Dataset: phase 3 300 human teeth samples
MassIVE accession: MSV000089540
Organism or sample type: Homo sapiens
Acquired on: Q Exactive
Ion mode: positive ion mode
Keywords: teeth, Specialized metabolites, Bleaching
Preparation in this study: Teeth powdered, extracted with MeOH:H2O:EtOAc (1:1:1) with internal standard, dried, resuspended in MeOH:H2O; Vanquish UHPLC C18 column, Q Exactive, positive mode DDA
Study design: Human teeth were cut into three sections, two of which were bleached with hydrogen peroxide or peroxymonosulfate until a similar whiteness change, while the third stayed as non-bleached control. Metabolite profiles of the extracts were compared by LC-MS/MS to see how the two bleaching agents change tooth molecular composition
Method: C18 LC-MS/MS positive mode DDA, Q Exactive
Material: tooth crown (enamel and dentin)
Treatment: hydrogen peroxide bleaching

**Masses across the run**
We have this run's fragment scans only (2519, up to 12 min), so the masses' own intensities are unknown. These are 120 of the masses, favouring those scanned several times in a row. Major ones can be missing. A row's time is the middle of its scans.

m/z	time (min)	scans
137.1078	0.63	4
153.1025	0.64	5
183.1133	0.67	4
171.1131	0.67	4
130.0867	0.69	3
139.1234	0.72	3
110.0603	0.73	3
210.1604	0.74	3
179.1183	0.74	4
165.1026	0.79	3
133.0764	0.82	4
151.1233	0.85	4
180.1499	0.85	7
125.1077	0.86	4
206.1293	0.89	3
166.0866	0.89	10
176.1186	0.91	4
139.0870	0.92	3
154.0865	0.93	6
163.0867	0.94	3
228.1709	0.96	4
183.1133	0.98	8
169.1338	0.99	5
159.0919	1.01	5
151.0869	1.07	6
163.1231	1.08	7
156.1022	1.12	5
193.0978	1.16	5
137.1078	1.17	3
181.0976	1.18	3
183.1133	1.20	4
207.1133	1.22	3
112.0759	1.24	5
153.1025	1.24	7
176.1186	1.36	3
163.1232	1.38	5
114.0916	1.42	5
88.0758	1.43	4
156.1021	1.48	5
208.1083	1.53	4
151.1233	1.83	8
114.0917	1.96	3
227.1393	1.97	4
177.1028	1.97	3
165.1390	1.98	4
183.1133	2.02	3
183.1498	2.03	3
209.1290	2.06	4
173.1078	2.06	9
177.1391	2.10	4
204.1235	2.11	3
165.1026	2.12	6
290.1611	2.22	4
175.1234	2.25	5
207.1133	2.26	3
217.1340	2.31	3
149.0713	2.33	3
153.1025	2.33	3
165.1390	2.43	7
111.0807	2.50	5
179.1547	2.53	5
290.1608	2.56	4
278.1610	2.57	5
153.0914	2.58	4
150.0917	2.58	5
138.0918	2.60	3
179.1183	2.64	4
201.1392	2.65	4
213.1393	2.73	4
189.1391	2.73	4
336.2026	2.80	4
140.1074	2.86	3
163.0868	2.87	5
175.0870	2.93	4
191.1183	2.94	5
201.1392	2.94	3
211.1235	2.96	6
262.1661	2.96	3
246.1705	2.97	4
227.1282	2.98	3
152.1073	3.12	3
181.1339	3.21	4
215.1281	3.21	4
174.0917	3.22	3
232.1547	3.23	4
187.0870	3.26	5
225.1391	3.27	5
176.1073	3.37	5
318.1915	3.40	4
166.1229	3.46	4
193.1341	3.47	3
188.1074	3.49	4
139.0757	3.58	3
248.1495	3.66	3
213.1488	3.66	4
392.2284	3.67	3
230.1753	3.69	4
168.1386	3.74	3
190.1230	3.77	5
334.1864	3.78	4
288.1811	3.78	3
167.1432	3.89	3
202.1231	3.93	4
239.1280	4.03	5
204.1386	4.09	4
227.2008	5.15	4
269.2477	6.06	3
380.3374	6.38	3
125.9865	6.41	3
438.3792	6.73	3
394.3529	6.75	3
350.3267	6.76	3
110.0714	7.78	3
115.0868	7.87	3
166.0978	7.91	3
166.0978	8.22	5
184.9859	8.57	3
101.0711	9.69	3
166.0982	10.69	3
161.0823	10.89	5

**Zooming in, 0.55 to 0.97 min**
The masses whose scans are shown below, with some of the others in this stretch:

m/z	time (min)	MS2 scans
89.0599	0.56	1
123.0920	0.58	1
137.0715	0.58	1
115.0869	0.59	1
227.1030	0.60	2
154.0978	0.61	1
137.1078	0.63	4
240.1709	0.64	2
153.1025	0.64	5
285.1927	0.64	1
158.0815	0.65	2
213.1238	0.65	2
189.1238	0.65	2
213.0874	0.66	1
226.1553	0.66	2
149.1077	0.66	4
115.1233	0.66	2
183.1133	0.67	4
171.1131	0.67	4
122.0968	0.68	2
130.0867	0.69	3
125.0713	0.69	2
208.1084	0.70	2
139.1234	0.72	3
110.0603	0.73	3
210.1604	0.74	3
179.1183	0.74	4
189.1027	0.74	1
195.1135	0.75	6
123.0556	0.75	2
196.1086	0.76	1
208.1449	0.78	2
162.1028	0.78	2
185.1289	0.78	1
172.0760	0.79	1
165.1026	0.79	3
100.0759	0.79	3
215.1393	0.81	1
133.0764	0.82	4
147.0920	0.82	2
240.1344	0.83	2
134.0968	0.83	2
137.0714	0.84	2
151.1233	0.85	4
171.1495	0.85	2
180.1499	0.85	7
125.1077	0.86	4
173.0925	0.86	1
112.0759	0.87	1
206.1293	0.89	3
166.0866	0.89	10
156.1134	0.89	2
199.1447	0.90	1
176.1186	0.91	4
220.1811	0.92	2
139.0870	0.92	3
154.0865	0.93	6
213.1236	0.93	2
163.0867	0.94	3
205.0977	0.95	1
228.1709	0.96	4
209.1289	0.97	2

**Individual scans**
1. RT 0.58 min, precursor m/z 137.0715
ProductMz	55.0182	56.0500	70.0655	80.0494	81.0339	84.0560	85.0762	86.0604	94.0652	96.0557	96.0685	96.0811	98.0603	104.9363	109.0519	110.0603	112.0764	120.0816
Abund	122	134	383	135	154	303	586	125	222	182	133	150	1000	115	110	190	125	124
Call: Best ion formula, uncertain: C7H9N2O+. (p = 0.72).
Annotated peaks:
110.0603 C6H8NO+ (loss of HCN)
109.0519 C6H7NO+•
98.0603 C5H8NO+ (loss of C2HN)
94.0652 C6H8N+ (loss of HNCO)
81.0339 C5H5O+ (loss of C2H4N2)
80.0494 C5H6N+ (loss of C2H3NO)
70.0655 C4H8N+ (loss of C3HNO)
56.0500 C3H6N+ (loss of C4H3NO)
55.0182 C3H3O+ (loss of C4H6N2)

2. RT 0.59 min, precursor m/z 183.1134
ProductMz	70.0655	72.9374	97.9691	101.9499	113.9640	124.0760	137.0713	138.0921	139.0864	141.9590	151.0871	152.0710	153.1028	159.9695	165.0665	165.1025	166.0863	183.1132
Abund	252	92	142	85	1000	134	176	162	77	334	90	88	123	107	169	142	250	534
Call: Best ion formula, uncertain: C9H15N2O2+. A better scan would help confirm this.

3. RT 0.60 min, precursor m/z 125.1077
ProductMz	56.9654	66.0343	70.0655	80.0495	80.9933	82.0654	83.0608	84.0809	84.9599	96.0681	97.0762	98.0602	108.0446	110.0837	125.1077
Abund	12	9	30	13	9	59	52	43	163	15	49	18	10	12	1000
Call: Best ion formula, uncertain: C7H13N2+. (p = 0.61).
Annotated peaks:
125.1077 C7H13N2+ (precursor)
97.0762 C5H9N2+ (loss of C2H4)
84.0809 C5H10N+ (loss of C2H3N)
83.0608 C4H7N2+ (loss of C3H6)
82.0654 C5H8N+ (loss of C2H5N)
80.0495 C5H6N+ (loss of C2H7N)
70.0655 C4H8N+ (loss of C3H5N)
66.0343 C4H4N+ (loss of C3H9N)

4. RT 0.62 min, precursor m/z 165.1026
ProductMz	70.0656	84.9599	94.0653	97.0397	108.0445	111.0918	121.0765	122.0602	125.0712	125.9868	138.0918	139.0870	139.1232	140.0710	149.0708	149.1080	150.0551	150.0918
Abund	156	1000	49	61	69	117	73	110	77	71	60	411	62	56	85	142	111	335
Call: Best ion formula, uncertain: C9H13N2O+.

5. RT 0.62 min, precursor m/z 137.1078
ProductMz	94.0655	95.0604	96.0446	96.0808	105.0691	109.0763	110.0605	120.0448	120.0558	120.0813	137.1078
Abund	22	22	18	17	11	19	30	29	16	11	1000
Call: Best ion formula, uncertain: C8H13N2+.

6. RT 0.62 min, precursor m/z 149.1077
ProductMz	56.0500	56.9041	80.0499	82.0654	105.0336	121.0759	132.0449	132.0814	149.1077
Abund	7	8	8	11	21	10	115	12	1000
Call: Best ion formula, uncertain: C9H13N2+.

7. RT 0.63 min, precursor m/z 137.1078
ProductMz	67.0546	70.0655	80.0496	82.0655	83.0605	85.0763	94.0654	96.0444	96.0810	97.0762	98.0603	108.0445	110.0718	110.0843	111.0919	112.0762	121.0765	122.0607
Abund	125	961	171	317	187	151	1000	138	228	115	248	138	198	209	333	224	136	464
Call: Best ion formula, uncertain: C8H13N2+. (p = 0.80).
Annotated peaks:
121.0765 C7H9N2+ (loss of CH4)
111.0919 C6H11N2+ (loss of C2H2)
97.0762 C5H9N2+ (loss of C3H4)
96.0810 C6H10N+ (loss of C2H3N)
94.0654 C6H8N+ (loss of C2H5N)
85.0763 C4H9N2+ (loss of C4H4)
83.0605 C4H7N2+ (loss of C4H6)
82.0655 C5H8N+ (loss of C3H5N)
80.0496 C5H6N+ (loss of C3H7N)
70.0655 C4H8N+ (loss of C4H5N)
67.0546 C5H7+ (loss of C3H6N2)

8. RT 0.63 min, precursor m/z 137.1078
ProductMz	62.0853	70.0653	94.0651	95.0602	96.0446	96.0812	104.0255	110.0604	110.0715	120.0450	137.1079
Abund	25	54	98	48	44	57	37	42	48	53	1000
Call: Best ion formula, uncertain: C8H13N2+. (p = 0.78).
Annotated peaks:
137.1079 C8H13N2+ (precursor)
96.0812 C6H10N+ (loss of C2H3N)
95.0602 C5H7N2+ (loss of C3H6)
94.0651 C6H8N+ (loss of C2H5N)
70.0653 C4H8N+ (loss of C4H5N)

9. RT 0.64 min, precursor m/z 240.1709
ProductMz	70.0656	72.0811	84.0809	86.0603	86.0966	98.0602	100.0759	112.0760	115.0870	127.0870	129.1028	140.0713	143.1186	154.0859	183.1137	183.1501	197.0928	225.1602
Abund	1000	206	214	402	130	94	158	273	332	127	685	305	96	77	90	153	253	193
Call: Best ion formula, uncertain: C12H22N3O2+. (p = 0.51).
Annotated peaks:
183.1501 C10H19N2O+ (loss of C2H3NO)
183.1137 C9H15N2O2+ (loss of C3H7N)
154.0859 C8H12NO2+ (loss of C4H10N2)
143.1186 C7H15N2O+ (loss of C5H7NO)
140.0713 C7H10NO2+ (loss of C5H12N2)
129.1028 C6H13N2O+ (loss of C6H9NO)
127.0870 C6H11N2O+ (loss of C6H11NO)
115.0870 C5H11N2O+ (loss of C7H11NO)
112.0760 C6H10NO+ (loss of C6H12N2O)
100.0759 C5H10NO+ (loss of C7H12N2O)
98.0602 C5H8NO+ (loss of C7H14N2O)
86.0966 C5H12N+ (loss of C7H10N2O2)
86.0603 C4H8NO+ (loss of C8H14N2O)
84.0809 C5H10N+ (loss of C7H12N2O2)
72.0811 C4H10N+ (loss of C8H12N2O2)
70.0656 C4H8N+ (loss of C8H14N2O2)

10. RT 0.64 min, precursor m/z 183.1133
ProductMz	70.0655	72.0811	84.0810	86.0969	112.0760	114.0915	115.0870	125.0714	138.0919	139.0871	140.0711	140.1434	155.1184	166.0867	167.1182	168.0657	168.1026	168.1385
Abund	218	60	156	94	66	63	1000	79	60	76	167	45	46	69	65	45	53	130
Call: Likely formula C9H14N2O2 ([M+H]+, ion C9H15N2O2+). (p = 0.75).
Annotated peaks:
166.0867 C9H12NO2+ (loss of NH3)
155.1184 C8H15N2O+ (loss of CO)
140.0711 C7H10NO2+ (loss of C2H5N)
139.0871 C7H11N2O+ (loss of C2H4O)
138.0919 C8H12NO+ (loss of CH3NO)
125.0714 C6H9N2O+ (loss of C3H6O)
115.0870 C5H11N2O+ (loss of C4H4O)
114.0915 C6H12NO+ (loss of C3H3NO)
112.0760 C6H10NO+ (loss of C3H5NO)
86.0969 C5H12N+ (loss of C4H3NO2)
84.0810 C5H10N+ (loss of C4H5NO2)
72.0811 C4H10N+ (loss of C5H5NO2)
70.0655 C4H8N+ (loss of C5H7NO2)

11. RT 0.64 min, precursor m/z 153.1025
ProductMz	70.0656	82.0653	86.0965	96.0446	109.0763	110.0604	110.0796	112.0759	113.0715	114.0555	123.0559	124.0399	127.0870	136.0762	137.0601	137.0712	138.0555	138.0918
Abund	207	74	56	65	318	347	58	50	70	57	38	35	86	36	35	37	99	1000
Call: Composition C8H13N2O+; not identified further.

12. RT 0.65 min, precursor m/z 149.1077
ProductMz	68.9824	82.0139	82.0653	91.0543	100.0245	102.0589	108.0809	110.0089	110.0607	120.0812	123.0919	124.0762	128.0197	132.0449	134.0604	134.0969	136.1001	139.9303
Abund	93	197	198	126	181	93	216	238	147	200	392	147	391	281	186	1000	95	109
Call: Composition C9H13N2+; not identified further.

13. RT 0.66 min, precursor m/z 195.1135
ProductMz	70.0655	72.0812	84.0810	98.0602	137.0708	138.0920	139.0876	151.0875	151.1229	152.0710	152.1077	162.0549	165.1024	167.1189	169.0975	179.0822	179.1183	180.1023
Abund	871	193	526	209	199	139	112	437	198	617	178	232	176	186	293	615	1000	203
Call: Best ion formula, uncertain: C10H15N2O2+. A better scan would help confirm this. (p = 0.72).
Candidates for C10H14N2O2 [M+H]+, with the chance of each:
O=C1C2CCCN2C(=O)C2CCCN12 0.17
something else 0.83
Annotated peaks:
179.0822 C9H11N2O2+ (loss of CH4)
169.0975 C8H13N2O2+ (loss of C2H2)
167.1189 C9H15N2O+ (loss of CO)
165.1024 C9H13N2O+ (loss of CH2O)
152.1077 C9H14NO+ (loss of HNCO)
152.0710 C8H10NO2+ (loss of C2H5N)
151.1229 C9H15N2+ (loss of CO2)
151.0875 C8H11N2O+ (loss of C2H4O)
139.0876 C7H11N2O+ (loss of C3H4O)
138.0920 C8H12NO+ (loss of C2H3NO)
137.0708 C7H9N2O+ (loss of C3H6O)
98.0602 C5H8NO+ (loss of C5H7NO)
84.0810 C5H10N+ (loss of C5H5NO2)
72.0812 C4H10N+ (loss of C6H5NO2)
70.0655 C4H8N+ (loss of C6H7NO2)

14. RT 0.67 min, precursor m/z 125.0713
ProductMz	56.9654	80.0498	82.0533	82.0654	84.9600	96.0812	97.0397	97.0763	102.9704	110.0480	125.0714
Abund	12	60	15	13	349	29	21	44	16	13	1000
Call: Best ion formula, uncertain: C6H9N2O+.

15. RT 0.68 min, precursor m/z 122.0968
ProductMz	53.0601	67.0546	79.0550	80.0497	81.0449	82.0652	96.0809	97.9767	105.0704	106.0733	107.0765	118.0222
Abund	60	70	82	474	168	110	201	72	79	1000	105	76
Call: Likely formula C8H11N ([M+H]+, ion C8H12N+). Some main peaks are unassigned, so the spectrum may be mixed.

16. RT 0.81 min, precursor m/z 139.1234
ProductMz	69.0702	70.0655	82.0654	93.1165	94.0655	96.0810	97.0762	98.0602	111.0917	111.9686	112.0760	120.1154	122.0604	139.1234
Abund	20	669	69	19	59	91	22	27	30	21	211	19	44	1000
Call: Appears at about the same time as scan 15, and the two masses fit one molecule, C8H11N, as [M+H]+ there and [M+NH4]+ here. That would make the ion C8H15N2+.
Annotated peaks:
139.1234 C8H15N2+ (precursor)
111.0917 C6H11N2+ (loss of C2H4)
96.0810 C6H10N+ (loss of C2H5N)
94.0655 C6H8N+ (loss of C2H7N)
82.0654 C5H8N+ (loss of C3H7N)
70.0655 C4H8N+ (loss of C4H7N)

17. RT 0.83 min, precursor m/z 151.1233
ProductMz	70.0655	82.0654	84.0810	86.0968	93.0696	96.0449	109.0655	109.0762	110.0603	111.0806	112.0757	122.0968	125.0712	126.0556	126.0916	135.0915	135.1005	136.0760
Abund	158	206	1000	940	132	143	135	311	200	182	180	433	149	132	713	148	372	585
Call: Composition C9H15N2+; not identified further. (p = 0.97).
Annotated peaks:
135.0915 C8H11N2+ (loss of CH4)
122.0968 C8H12N+ (loss of CH3N)
109.0762 C6H9N2+ (loss of C3H6)
93.0696 C7H9+ (loss of C2H6N2)
86.0968 C5H12N+ (loss of C4H3N)
84.0810 C5H10N+ (loss of C4H5N)
82.0654 C5H8N+ (loss of C4H7N)
70.0655 C4H8N+ (loss of C5H7N)

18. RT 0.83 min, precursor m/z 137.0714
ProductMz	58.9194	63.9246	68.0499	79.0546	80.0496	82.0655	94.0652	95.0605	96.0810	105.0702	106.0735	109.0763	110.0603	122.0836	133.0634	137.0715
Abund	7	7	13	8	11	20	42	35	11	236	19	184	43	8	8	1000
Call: Composition C7H9N2O+; not identified further. (p = 0.98).
Annotated peaks:
137.0715 C7H9N2O+ (precursor)
110.0603 C6H8NO+ (loss of HCN)
109.0763 C6H9N2+ (loss of CO)
95.0605 C5H7N2+ (loss of C2H2O)
94.0652 C6H8N+ (loss of HNCO)
82.0655 C5H8N+ (loss of C2HNO)
80.0496 C5H6N+ (loss of C2H3NO)
68.0499 C4H6N+ (loss of C3H3NO)

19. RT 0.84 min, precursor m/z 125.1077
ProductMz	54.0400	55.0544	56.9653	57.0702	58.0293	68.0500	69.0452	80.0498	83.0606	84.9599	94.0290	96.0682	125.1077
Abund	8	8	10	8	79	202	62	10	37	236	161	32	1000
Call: Best ion formula, uncertain: C7H13N2+. A better scan would help confirm this.

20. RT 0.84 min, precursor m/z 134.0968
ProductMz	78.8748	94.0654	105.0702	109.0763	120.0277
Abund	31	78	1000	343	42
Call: Composition C9H12N+; not identified further. (p = 0.96).
Annotated peaks:
105.0702 C8H9+ (loss of CH3N)
94.0654 C6H8N+ (loss of C3H4)

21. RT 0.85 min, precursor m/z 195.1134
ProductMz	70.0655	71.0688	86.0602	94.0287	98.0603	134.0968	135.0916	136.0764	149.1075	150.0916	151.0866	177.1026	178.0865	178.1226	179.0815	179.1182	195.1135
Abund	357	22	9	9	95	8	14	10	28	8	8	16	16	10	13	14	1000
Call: Composition C10H15N2O2+; not identified further. (p = 0.99).
Annotated peaks:
195.1135 C10H15N2O2+ (precursor)
178.0865 C10H12NO2+ (loss of NH3)
177.1026 C10H13N2O+ (loss of H2O)
149.1075 C9H13N2+ (loss of CH2O2)
98.0603 C5H8NO+ (loss of C5H7NO)
70.0655 C4H8N+ (loss of C6H7NO2)

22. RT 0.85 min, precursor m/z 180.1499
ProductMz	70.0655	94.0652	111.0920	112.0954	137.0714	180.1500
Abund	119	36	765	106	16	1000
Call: Composition C10H18N3+; not identified further. (p = 0.99).
Annotated peaks:
180.1500 C10H18N3+ (precursor)
111.0920 C6H11N2+ (loss of C4H7N)
94.0652 C6H8N+ (loss of C4H10N2)
70.0655 C4H8N+ (loss of C6H10N2)

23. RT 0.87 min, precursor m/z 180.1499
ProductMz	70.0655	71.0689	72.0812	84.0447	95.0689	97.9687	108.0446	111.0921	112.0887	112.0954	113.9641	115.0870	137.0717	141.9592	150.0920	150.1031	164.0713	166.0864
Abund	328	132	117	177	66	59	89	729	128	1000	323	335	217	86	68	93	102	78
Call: Composition C10H18N3+; not identified further. A better scan would help confirm this. Some main peaks are unassigned, so the spectrum may be mixed.

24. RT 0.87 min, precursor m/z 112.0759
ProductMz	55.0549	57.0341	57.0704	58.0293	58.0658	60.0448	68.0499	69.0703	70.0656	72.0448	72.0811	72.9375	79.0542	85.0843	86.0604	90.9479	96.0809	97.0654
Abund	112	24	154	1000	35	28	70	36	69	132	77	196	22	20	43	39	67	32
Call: Composition C6H10NO+; not identified further. (p = 1.00).
Annotated peaks:
86.0604 C4H8NO+ (loss of C2H2)
72.0448 C3H6NO+ (loss of C3H4)
70.0656 C4H8N+ (loss of C2H2O)
68.0499 C4H6N+ (loss of C2H4O)
58.0293 C2H4NO+ (loss of C4H6)
57.0704 C4H9+ (loss of C2HNO)
55.0549 C4H7+ (loss of C2H3NO)

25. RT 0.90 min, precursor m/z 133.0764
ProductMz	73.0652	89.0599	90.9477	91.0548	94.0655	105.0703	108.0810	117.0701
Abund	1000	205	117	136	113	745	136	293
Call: Best ion formula, uncertain: C8H9N2+. A better scan would help confirm this. Some main peaks are unassigned, so the spectrum may be mixed.

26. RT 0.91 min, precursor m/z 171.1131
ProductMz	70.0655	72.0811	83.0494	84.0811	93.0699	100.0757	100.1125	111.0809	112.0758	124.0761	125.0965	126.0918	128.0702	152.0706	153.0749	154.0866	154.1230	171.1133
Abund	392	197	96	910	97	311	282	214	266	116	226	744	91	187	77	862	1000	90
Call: Likely formula C8H14N2O2 ([M+H]+, ion C8H15N2O2+). (p = 0.72).
Annotated peaks:
171.1133 C8H15N2O2+ (precursor)
154.0866 C8H12NO2+ (loss of NH3)
128.0702 C6H10NO2+ (loss of C2H5N)
126.0918 C7H12NO+ (loss of CH3NO)
124.0761 C7H10NO+ (loss of CH5NO)
112.0758 C6H10NO+ (loss of C2H5NO)
111.0809 C7H11O+ (loss of CH4N2O)
100.1125 C6H14N+ (loss of C2HNO2)
100.0757 C5H10NO+ (loss of C3H5NO)
93.0699 C7H9+ (loss of CH6N2O2)
84.0811 C5H10N+ (loss of C3H5NO2)
83.0494 C5H7O+ (loss of C3H8N2O)
72.0811 C4H10N+ (loss of C4H5NO2)
70.0655 C4H8N+ (loss of C4H7NO2)

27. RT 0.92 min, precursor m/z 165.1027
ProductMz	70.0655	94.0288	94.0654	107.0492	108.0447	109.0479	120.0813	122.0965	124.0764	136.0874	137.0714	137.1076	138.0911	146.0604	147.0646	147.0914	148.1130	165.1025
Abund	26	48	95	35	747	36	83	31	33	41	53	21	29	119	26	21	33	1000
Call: Composition C9H13N2O+; not identified further. May be an in-source fragment. (p = 0.99).
Annotated peaks:
165.1025 C9H13N2O+ (precursor)
137.0714 C7H9N2O+ (loss of C2H4)
124.0764 C7H10NO+ (loss of C2H3N)
122.0965 C8H12N+ (loss of HNCO)
120.0813 C8H10N+ (loss of CH3NO)
108.0447 C6H6NO+ (loss of C3H7N)
107.0492 C7H7O+ (loss of C2H6N2)
94.0654 C6H8N+ (loss of C3H5NO)
94.0288 C5H4NO+ (loss of C4H9N)

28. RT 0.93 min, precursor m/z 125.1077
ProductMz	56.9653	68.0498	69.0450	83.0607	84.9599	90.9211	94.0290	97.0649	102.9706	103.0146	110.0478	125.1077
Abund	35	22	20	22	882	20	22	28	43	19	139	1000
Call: Best ion formula, uncertain: C7H13N2+. A better scan would help confirm this.

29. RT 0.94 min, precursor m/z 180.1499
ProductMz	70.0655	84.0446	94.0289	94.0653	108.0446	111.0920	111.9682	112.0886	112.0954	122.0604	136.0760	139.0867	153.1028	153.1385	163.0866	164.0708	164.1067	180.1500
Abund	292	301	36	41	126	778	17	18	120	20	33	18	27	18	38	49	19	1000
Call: Composition C10H18N3+; not identified further. A better scan would help confirm this. (p = 0.97).
Annotated peaks:
180.1500 C10H18N3+ (precursor)
111.0920 C6H11N2+ (loss of C4H7N)
94.0653 C6H8N+ (loss of C4H10N2)
70.0655 C4H8N+ (loss of C6H10N2)

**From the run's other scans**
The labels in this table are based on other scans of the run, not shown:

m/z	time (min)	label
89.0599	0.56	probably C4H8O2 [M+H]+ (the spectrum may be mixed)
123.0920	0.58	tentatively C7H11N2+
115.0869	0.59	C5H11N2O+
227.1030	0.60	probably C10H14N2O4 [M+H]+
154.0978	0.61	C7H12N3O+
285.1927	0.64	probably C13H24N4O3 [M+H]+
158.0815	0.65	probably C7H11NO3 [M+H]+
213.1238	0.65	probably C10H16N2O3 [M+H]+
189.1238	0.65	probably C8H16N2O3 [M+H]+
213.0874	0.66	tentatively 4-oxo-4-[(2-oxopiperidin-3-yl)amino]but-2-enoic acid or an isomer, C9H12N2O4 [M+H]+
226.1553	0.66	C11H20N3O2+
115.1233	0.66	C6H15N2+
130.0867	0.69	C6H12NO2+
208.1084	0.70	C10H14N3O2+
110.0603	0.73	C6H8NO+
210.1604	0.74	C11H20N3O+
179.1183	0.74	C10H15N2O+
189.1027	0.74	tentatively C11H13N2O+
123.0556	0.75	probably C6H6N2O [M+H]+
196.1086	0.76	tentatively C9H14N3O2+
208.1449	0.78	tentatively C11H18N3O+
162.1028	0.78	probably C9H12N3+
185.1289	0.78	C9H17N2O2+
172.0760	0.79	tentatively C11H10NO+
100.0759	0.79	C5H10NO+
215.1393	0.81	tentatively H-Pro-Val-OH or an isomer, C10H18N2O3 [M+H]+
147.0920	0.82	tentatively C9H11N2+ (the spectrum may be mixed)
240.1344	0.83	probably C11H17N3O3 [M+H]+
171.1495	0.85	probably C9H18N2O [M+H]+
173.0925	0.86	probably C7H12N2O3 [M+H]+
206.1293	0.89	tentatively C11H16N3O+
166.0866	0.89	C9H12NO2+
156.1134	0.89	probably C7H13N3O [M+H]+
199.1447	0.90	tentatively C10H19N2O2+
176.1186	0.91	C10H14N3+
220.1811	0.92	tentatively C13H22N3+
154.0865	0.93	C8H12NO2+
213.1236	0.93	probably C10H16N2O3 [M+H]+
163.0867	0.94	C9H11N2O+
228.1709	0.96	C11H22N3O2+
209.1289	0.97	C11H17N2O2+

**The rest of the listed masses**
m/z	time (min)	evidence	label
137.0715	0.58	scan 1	tentatively C7H9N2O+
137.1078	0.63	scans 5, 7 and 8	tentatively C8H13N2+
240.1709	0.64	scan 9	tentatively C12H22N3O2+
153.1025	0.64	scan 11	probably C8H13N2O+
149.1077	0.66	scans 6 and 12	tentatively C9H13N2+
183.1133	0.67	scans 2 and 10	probably C9H14N2O2 [M+H]+
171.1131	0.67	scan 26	probably C8H14N2O2 [M+H]+
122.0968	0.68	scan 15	probably C8H11N [M+H]+ (the spectrum may be mixed)
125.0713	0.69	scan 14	tentatively C6H9N2O+
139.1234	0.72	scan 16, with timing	probably [M+NH4]+ of the molecule that gives 122.0968 (C8H11N)
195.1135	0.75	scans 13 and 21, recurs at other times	tentatively C10H15N2O2+ (perhaps background, or a peak's tail)
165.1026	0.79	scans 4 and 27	tentatively C9H13N2O+
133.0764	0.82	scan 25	tentatively C8H9N2+ (the spectrum may be mixed)
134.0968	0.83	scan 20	C9H12N+
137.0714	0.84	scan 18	C7H9N2O+
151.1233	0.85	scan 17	C9H15N2+
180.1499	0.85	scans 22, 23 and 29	C10H18N3+
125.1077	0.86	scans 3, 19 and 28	tentatively C7H13N2+
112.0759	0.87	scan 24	C6H10NO+
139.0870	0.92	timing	probably [M+H-NH3]+ of the molecule that gives 156.1134 (C7H13N3O)
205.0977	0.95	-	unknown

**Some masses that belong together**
- At 0.68 min, 2 masses probably come from one molecule, C8H11N: 122.0968 [M+H]+ and 139.1234 [M+NH4]+.
- At 0.89 min, 2 masses probably come from one molecule, C7H13N3O: 156.1134 [M+H]+ and 139.0870 [M+H-NH3]+.